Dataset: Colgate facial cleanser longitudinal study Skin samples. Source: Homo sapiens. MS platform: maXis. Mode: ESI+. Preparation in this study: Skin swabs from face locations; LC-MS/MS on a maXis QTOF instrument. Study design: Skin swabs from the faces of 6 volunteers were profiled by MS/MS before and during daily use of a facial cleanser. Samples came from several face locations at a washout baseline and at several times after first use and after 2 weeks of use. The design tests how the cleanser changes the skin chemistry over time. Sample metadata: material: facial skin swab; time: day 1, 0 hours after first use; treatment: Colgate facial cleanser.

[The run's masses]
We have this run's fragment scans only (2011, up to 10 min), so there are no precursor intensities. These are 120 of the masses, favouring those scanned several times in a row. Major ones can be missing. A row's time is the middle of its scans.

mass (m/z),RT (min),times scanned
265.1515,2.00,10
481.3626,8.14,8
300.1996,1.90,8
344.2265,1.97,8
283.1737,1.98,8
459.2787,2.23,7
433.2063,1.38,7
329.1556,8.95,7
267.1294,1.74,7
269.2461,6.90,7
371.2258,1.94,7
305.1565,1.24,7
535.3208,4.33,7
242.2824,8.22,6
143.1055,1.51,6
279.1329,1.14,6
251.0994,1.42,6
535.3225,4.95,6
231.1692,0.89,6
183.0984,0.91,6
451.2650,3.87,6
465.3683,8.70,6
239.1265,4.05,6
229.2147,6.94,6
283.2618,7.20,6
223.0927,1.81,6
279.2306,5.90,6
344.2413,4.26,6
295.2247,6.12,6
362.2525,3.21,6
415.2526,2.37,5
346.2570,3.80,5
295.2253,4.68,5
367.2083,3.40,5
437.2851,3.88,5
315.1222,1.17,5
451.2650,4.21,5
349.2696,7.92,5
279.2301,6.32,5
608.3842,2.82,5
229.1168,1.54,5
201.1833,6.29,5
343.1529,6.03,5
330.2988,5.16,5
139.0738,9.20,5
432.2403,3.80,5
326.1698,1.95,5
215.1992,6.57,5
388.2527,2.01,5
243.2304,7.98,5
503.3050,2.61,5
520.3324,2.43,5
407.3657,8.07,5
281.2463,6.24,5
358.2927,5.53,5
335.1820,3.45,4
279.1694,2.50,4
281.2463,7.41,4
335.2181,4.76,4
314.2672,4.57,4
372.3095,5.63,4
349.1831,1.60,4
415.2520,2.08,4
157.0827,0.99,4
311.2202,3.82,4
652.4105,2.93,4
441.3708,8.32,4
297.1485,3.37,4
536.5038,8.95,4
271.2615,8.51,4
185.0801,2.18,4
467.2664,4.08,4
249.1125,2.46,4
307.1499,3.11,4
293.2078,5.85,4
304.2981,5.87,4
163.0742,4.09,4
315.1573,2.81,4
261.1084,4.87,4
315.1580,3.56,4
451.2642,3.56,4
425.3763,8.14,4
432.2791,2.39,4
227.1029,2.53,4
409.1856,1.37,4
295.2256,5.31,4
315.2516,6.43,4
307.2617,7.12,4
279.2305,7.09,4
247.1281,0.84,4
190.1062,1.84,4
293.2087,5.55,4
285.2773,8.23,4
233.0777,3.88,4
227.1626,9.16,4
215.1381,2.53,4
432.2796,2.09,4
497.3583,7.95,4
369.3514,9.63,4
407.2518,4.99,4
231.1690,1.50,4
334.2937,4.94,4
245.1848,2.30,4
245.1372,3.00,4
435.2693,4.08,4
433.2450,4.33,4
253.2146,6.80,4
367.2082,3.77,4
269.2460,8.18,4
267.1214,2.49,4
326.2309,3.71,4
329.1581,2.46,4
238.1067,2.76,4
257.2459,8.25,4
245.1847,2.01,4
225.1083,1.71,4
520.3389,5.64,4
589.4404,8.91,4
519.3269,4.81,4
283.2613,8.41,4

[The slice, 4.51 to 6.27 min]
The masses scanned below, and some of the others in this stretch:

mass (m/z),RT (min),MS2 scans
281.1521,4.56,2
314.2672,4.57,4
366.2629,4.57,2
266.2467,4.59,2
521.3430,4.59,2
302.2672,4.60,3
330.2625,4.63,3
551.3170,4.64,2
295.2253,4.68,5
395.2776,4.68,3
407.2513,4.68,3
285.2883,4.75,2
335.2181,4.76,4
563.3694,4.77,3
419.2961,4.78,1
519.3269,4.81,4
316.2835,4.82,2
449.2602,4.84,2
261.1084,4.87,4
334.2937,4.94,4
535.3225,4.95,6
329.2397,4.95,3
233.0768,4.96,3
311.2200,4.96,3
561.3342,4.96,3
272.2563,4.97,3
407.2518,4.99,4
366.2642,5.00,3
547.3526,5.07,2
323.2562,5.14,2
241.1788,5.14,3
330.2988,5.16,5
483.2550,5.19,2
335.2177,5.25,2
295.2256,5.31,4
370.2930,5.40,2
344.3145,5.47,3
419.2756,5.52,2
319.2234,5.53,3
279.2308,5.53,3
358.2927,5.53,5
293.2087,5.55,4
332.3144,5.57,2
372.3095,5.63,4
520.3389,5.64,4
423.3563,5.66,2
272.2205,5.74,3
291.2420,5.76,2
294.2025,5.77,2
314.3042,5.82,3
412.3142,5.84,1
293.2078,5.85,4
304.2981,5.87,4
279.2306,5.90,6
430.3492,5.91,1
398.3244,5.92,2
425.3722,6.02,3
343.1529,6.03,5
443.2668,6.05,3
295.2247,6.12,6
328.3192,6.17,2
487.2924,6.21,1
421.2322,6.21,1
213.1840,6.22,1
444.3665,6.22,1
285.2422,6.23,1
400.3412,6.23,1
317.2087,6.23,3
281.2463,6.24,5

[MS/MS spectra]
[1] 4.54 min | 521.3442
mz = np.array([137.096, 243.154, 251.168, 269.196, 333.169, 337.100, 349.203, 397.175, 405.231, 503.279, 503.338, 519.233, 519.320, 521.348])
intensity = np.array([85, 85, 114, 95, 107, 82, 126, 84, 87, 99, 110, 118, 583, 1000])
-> Low-mass fragments fit 137.096 C9H13O+. No formula scored well. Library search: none.

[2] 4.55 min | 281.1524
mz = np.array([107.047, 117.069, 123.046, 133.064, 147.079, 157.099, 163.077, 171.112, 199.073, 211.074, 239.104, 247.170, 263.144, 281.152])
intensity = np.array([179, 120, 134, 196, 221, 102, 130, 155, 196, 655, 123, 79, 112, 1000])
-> Likely formula C19H20O2 ([M+H]+, ion C19H21O2+).
Peaks:
m/z 281.152 C19H21O2+ (precursor)
m/z 263.144 C19H19O+
m/z 239.104 C16H15O2+
m/z 211.074 C14H11O2+
m/z 199.073 C13H11O2+
m/z 157.099 C12H13+
m/z 147.079 C10H11O+
m/z 133.064 C9H9O+
m/z 117.069 C9H9+

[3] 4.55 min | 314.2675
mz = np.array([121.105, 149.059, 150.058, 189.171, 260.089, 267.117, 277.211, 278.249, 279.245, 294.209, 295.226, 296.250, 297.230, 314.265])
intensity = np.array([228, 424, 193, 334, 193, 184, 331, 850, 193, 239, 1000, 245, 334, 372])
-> Ion formula probably C18H36NO3+. Some main peaks are unassigned, so the spectrum may be mixed.

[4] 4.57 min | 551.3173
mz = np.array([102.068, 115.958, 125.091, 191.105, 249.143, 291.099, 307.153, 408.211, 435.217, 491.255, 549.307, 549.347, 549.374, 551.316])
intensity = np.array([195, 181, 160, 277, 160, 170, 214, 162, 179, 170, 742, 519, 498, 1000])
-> No formula scored well. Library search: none.

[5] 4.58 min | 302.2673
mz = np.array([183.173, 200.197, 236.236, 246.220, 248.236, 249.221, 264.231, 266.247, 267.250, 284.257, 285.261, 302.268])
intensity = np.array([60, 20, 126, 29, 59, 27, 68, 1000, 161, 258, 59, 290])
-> Ion formula C17H36NO3+; adduct and structure open.
Peaks:
m/z 302.268 C17H36NO3+ (precursor)
m/z 284.257 C17H34NO2+
m/z 266.247 C17H32NO+
m/z 248.236 C17H30N+
m/z 236.236 C16H30N+
m/z 183.173 C12H23O+

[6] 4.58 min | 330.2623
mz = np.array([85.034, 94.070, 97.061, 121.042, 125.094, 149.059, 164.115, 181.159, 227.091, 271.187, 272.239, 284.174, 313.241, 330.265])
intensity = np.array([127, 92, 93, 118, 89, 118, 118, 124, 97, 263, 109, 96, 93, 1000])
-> Ion formula probably C18H36NO4+.

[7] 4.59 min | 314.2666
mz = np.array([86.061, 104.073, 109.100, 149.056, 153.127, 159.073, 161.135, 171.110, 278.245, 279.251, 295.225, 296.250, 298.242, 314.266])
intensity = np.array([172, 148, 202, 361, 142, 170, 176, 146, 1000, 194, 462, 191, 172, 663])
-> Ion formula probably C18H36NO3+. Some main peaks are unassigned, so the spectrum may be mixed.

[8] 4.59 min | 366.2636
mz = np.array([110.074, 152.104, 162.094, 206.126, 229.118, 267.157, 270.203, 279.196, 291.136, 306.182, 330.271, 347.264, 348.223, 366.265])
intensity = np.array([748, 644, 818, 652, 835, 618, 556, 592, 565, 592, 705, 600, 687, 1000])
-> Ion formula probably C21H36NO4+. This scan alone may not settle the call. Some main peaks are unassigned, so the spectrum may be mixed.

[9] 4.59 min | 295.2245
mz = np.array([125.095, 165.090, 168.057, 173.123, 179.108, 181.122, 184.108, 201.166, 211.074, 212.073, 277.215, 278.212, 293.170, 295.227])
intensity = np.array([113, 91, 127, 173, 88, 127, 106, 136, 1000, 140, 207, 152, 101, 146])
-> Ion formula C18H31O3+; adduct and structure open. This scan alone may not settle the call. Some main peaks are unassigned, so the spectrum may be mixed.

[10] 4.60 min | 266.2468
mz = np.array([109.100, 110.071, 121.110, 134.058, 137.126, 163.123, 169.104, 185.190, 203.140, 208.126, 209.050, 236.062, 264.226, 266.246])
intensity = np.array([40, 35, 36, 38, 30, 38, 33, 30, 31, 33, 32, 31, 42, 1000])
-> Ion formula probably C17H32NO+.

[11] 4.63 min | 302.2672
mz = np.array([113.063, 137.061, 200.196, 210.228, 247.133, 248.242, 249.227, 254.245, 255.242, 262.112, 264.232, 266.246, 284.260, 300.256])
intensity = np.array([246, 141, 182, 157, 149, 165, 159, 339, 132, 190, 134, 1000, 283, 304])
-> Ion formula probably C17H36NO3+.

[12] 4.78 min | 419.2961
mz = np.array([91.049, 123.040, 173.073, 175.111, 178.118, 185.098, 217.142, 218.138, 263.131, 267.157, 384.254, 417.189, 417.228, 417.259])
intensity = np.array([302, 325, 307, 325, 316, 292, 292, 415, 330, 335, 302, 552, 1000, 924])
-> No formula scored well. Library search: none.

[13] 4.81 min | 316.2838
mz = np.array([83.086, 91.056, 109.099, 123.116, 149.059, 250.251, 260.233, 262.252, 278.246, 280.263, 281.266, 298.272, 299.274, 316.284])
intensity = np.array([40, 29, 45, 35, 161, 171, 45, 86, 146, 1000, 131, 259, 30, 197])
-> Ion formula C18H38NO3+; adduct and structure open.
Peaks:
m/z 316.284 C18H38NO3+ (precursor)
m/z 298.272 C18H36NO2+
m/z 280.263 C18H34NO+
m/z 262.252 C18H32N+
m/z 250.251 C17H32N+
m/z 83.086 C6H11+

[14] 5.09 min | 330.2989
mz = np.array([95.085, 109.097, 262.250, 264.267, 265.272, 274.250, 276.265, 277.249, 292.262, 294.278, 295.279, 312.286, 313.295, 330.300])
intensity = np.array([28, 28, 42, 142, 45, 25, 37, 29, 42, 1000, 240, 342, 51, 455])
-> Ion formula C19H40NO3+; adduct and structure open.
Peaks:
m/z 330.300 C19H40NO3+ (precursor)
m/z 312.286 C19H38NO2+
m/z 294.278 C19H36NO+
m/z 264.267 C18H34N+
m/z 262.250 C18H32N+

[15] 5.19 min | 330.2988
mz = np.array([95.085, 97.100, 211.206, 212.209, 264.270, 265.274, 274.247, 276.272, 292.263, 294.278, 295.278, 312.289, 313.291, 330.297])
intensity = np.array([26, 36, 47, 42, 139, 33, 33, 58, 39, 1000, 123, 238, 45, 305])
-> Likely formula C19H39NO3 ([M+H]+, ion C19H40NO3+).
Peaks:
m/z 330.297 C19H40NO3+ (precursor)
m/z 312.289 C19H38NO2+
m/z 294.278 C19H36NO+
m/z 211.206 C14H27O+

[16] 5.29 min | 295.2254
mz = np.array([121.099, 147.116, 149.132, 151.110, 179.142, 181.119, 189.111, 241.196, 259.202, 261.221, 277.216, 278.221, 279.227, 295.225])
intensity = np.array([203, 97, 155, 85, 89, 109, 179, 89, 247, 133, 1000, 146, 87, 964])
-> Ion formula C18H31O3+; adduct and structure open.
Peaks:
m/z 295.225 C18H31O3+ (precursor)
m/z 277.216 C18H29O2+
m/z 259.202 C18H27O+
m/z 179.142 C12H19O+
m/z 151.110 C10H15O+
m/z 149.132 C11H17+
m/z 147.116 C11H15+
m/z 121.099 C9H13+

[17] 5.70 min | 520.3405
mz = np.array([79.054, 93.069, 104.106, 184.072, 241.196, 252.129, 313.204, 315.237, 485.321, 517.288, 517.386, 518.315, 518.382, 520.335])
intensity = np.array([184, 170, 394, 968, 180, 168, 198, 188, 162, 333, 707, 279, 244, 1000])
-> Fragments are those of a lysophosphatidylcholine. Mass fits LPC 18:2, C26H50NO7P, as [M+H]+.
Peaks:
m/z 520.335 C26H51NO7P+ (precursor)
m/z 241.196 C18H25+
m/z 184.072 C5H15NO4P+
m/z 104.106 C5H14NO+
m/z 93.069 C7H9+
m/z 79.054 C6H7+

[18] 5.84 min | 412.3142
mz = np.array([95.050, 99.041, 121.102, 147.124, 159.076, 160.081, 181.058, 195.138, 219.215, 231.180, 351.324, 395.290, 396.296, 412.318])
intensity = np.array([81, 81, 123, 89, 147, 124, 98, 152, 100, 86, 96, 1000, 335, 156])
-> Ion formula probably C22H42N3O4+. This scan alone may not settle the call.
Peaks:
m/z 412.318 C22H42N3O4+ (precursor)
m/z 395.290 C22H39N2O4+
m/z 195.138 C12H19O2+
m/z 159.076 C6H11N2O3+
m/z 121.102 C9H13+
m/z 95.050 C6H7O+

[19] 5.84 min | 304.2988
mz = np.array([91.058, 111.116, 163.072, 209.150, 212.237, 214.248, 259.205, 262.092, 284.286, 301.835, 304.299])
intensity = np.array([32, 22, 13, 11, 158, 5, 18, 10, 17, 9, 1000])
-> Ion formula C21H38N+; adduct and structure open. Class: Benzene and substituted derivatives.
Peaks:
m/z 304.299 C21H38N+ (precursor)
m/z 212.237 C14H30N+
m/z 111.116 C8H15+

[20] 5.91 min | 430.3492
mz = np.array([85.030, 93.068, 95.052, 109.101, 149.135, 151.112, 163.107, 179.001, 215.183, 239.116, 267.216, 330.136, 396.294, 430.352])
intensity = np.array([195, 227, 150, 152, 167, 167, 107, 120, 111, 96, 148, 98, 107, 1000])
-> Low-mass fragments fit 151.112 C10H15O+, 109.101 C8H13+. No formula scored well. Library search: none.

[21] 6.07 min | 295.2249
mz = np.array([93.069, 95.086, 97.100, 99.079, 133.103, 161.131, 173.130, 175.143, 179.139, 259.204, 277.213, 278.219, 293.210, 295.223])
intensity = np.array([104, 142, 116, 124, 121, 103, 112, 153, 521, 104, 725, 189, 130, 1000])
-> Ion formula C18H31O3+; adduct and structure open.
Peaks:
m/z 295.223 C18H31O3+ (precursor)
m/z 277.213 C18H29O2+
m/z 259.204 C18H27O+
m/z 161.131 C12H17+
m/z 99.079 C6H11O+
m/z 97.100 C7H13+
m/z 95.086 C7H11+
m/z 93.069 C7H9+

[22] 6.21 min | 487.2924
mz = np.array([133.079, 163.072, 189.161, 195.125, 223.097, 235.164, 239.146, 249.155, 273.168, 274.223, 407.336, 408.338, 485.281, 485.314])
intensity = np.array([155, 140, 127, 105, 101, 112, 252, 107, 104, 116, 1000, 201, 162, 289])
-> Ion formula probably C30H44ClO3+. This scan alone may not settle the call. Some main peaks are unassigned, so the spectrum may be mixed.

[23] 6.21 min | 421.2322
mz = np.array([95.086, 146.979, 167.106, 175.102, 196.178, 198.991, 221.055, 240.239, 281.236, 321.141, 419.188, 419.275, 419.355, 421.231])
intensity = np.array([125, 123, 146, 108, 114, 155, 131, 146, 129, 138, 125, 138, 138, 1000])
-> Ion formula probably C18H39NaO7P+.

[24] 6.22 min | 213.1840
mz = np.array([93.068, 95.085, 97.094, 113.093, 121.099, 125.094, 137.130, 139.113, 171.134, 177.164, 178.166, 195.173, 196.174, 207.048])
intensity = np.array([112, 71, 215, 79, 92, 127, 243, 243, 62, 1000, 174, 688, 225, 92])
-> Likely formula C13H24O2 ([M+H]+, ion C13H25O2+). This scan alone may not settle the call.
Peaks:
m/z 195.173 C13H23O+
m/z 177.164 C13H21+
m/z 95.085 C7H11+
Structure candidates for C13H24O2 [M+H]+, most likely first:
delta-Tridecalactone, CCCCCCCCC1CCCC(=O)O1 (6%)
5-nonyloxolan-2-one, CCCCCCCCCC1CCC(=O)O1 (4%)
5-[(4S)-4-methyloctyl]oxolan-2-one, CCCCC(C)CCCC1CCC(=O)O1 (4%)
none of these (86%)

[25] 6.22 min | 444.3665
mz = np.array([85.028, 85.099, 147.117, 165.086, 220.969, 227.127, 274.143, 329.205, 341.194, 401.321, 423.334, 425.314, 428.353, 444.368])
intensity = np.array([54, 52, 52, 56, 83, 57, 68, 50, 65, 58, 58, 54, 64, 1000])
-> Ion formula probably C25H50NO5+. This scan alone may not settle the call.

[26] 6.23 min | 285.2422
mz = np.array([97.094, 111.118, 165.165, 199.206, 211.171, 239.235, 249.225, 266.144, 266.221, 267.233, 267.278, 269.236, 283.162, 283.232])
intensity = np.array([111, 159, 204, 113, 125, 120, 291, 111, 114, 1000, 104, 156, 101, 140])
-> Likely formula C17H32O3 ([M+H]+, ion C17H33O3+).

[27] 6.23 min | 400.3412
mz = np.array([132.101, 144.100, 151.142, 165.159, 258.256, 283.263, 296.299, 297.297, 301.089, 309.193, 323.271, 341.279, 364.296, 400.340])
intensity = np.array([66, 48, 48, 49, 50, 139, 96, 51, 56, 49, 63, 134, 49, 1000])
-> Ion formula probably C23H46NO4+.

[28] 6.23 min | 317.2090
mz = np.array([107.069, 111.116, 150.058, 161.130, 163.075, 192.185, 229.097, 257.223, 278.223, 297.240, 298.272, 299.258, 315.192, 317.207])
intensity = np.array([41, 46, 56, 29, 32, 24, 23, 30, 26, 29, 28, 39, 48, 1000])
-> Ion formula probably C20H29O3+. This scan alone may not settle the call.

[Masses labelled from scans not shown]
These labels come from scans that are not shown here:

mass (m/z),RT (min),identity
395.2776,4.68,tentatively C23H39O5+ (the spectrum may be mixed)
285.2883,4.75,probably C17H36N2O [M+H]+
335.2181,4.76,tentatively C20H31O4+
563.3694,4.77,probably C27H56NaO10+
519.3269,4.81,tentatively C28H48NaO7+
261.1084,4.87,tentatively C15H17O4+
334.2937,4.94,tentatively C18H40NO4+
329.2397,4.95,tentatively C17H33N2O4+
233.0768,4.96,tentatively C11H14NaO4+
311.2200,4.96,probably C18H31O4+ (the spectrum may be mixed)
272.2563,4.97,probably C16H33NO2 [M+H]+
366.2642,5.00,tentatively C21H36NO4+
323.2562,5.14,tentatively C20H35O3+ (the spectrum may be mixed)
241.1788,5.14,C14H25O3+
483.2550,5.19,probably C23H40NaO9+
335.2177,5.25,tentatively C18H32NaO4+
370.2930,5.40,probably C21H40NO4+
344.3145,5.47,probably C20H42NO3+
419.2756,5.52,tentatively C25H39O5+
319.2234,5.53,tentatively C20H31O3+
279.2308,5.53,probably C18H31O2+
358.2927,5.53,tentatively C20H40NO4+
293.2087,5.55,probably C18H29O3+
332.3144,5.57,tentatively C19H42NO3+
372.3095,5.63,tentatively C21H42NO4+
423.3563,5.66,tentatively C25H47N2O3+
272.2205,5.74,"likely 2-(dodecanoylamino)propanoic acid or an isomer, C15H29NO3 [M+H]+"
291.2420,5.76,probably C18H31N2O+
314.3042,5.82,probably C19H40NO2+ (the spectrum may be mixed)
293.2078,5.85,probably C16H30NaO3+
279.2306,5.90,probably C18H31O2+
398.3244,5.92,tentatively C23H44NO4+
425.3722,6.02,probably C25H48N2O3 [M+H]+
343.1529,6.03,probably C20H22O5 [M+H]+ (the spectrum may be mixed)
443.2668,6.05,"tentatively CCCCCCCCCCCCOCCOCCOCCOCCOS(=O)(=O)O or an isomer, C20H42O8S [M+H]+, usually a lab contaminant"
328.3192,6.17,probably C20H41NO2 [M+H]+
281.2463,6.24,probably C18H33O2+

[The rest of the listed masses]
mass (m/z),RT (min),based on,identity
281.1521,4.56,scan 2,probably C19H20O2 [M+H]+
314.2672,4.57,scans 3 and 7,tentatively C18H36NO3+ (the spectrum may be mixed)
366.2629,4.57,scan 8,tentatively C21H36NO4+ (the spectrum may be mixed)
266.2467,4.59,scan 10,tentatively C17H32NO+
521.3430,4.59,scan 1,unlabelled
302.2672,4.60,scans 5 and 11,C17H36NO3+
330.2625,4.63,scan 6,tentatively C18H36NO4+
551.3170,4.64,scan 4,unlabelled
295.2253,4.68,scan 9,probably C18H31O3+ (the spectrum may be mixed)
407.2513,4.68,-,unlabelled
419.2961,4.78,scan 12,unlabelled
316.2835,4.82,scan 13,C18H38NO3+
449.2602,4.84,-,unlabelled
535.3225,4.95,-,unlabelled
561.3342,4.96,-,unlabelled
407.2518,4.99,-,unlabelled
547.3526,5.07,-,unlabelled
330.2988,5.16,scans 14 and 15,probably C19H39NO3 [M+H]+
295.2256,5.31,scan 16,C18H31O3+
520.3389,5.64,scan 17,"LPC 18:2, C26H50NO7P [M+H]+"
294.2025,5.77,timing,probably [M+Na]+ of the molecule that gives 272.2205 (likely 2-(dodecanoylamino)propanoic acid or an isomer)
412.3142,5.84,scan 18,tentatively C22H42N3O4+
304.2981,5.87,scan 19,C21H38N+
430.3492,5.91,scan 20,unlabelled
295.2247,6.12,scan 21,C18H31O3+
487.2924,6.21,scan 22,tentatively C30H44ClO3+ (the spectrum may be mixed)
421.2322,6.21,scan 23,tentatively C18H39NaO7P+
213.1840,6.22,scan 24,probably C13H24O2 [M+H]+
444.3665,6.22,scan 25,tentatively C25H50NO5+
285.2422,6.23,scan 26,probably C17H32O3 [M+H]+
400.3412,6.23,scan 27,tentatively C23H46NO4+
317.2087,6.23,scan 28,tentatively C20H29O3+

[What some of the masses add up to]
- At 5.74 min, 2 masses probably come from one molecule, likely 2-(dodecanoylamino)propanoic acid or an isomer (C15H29NO3): 272.2205 [M+H]+ and 294.2025 [M+Na]+.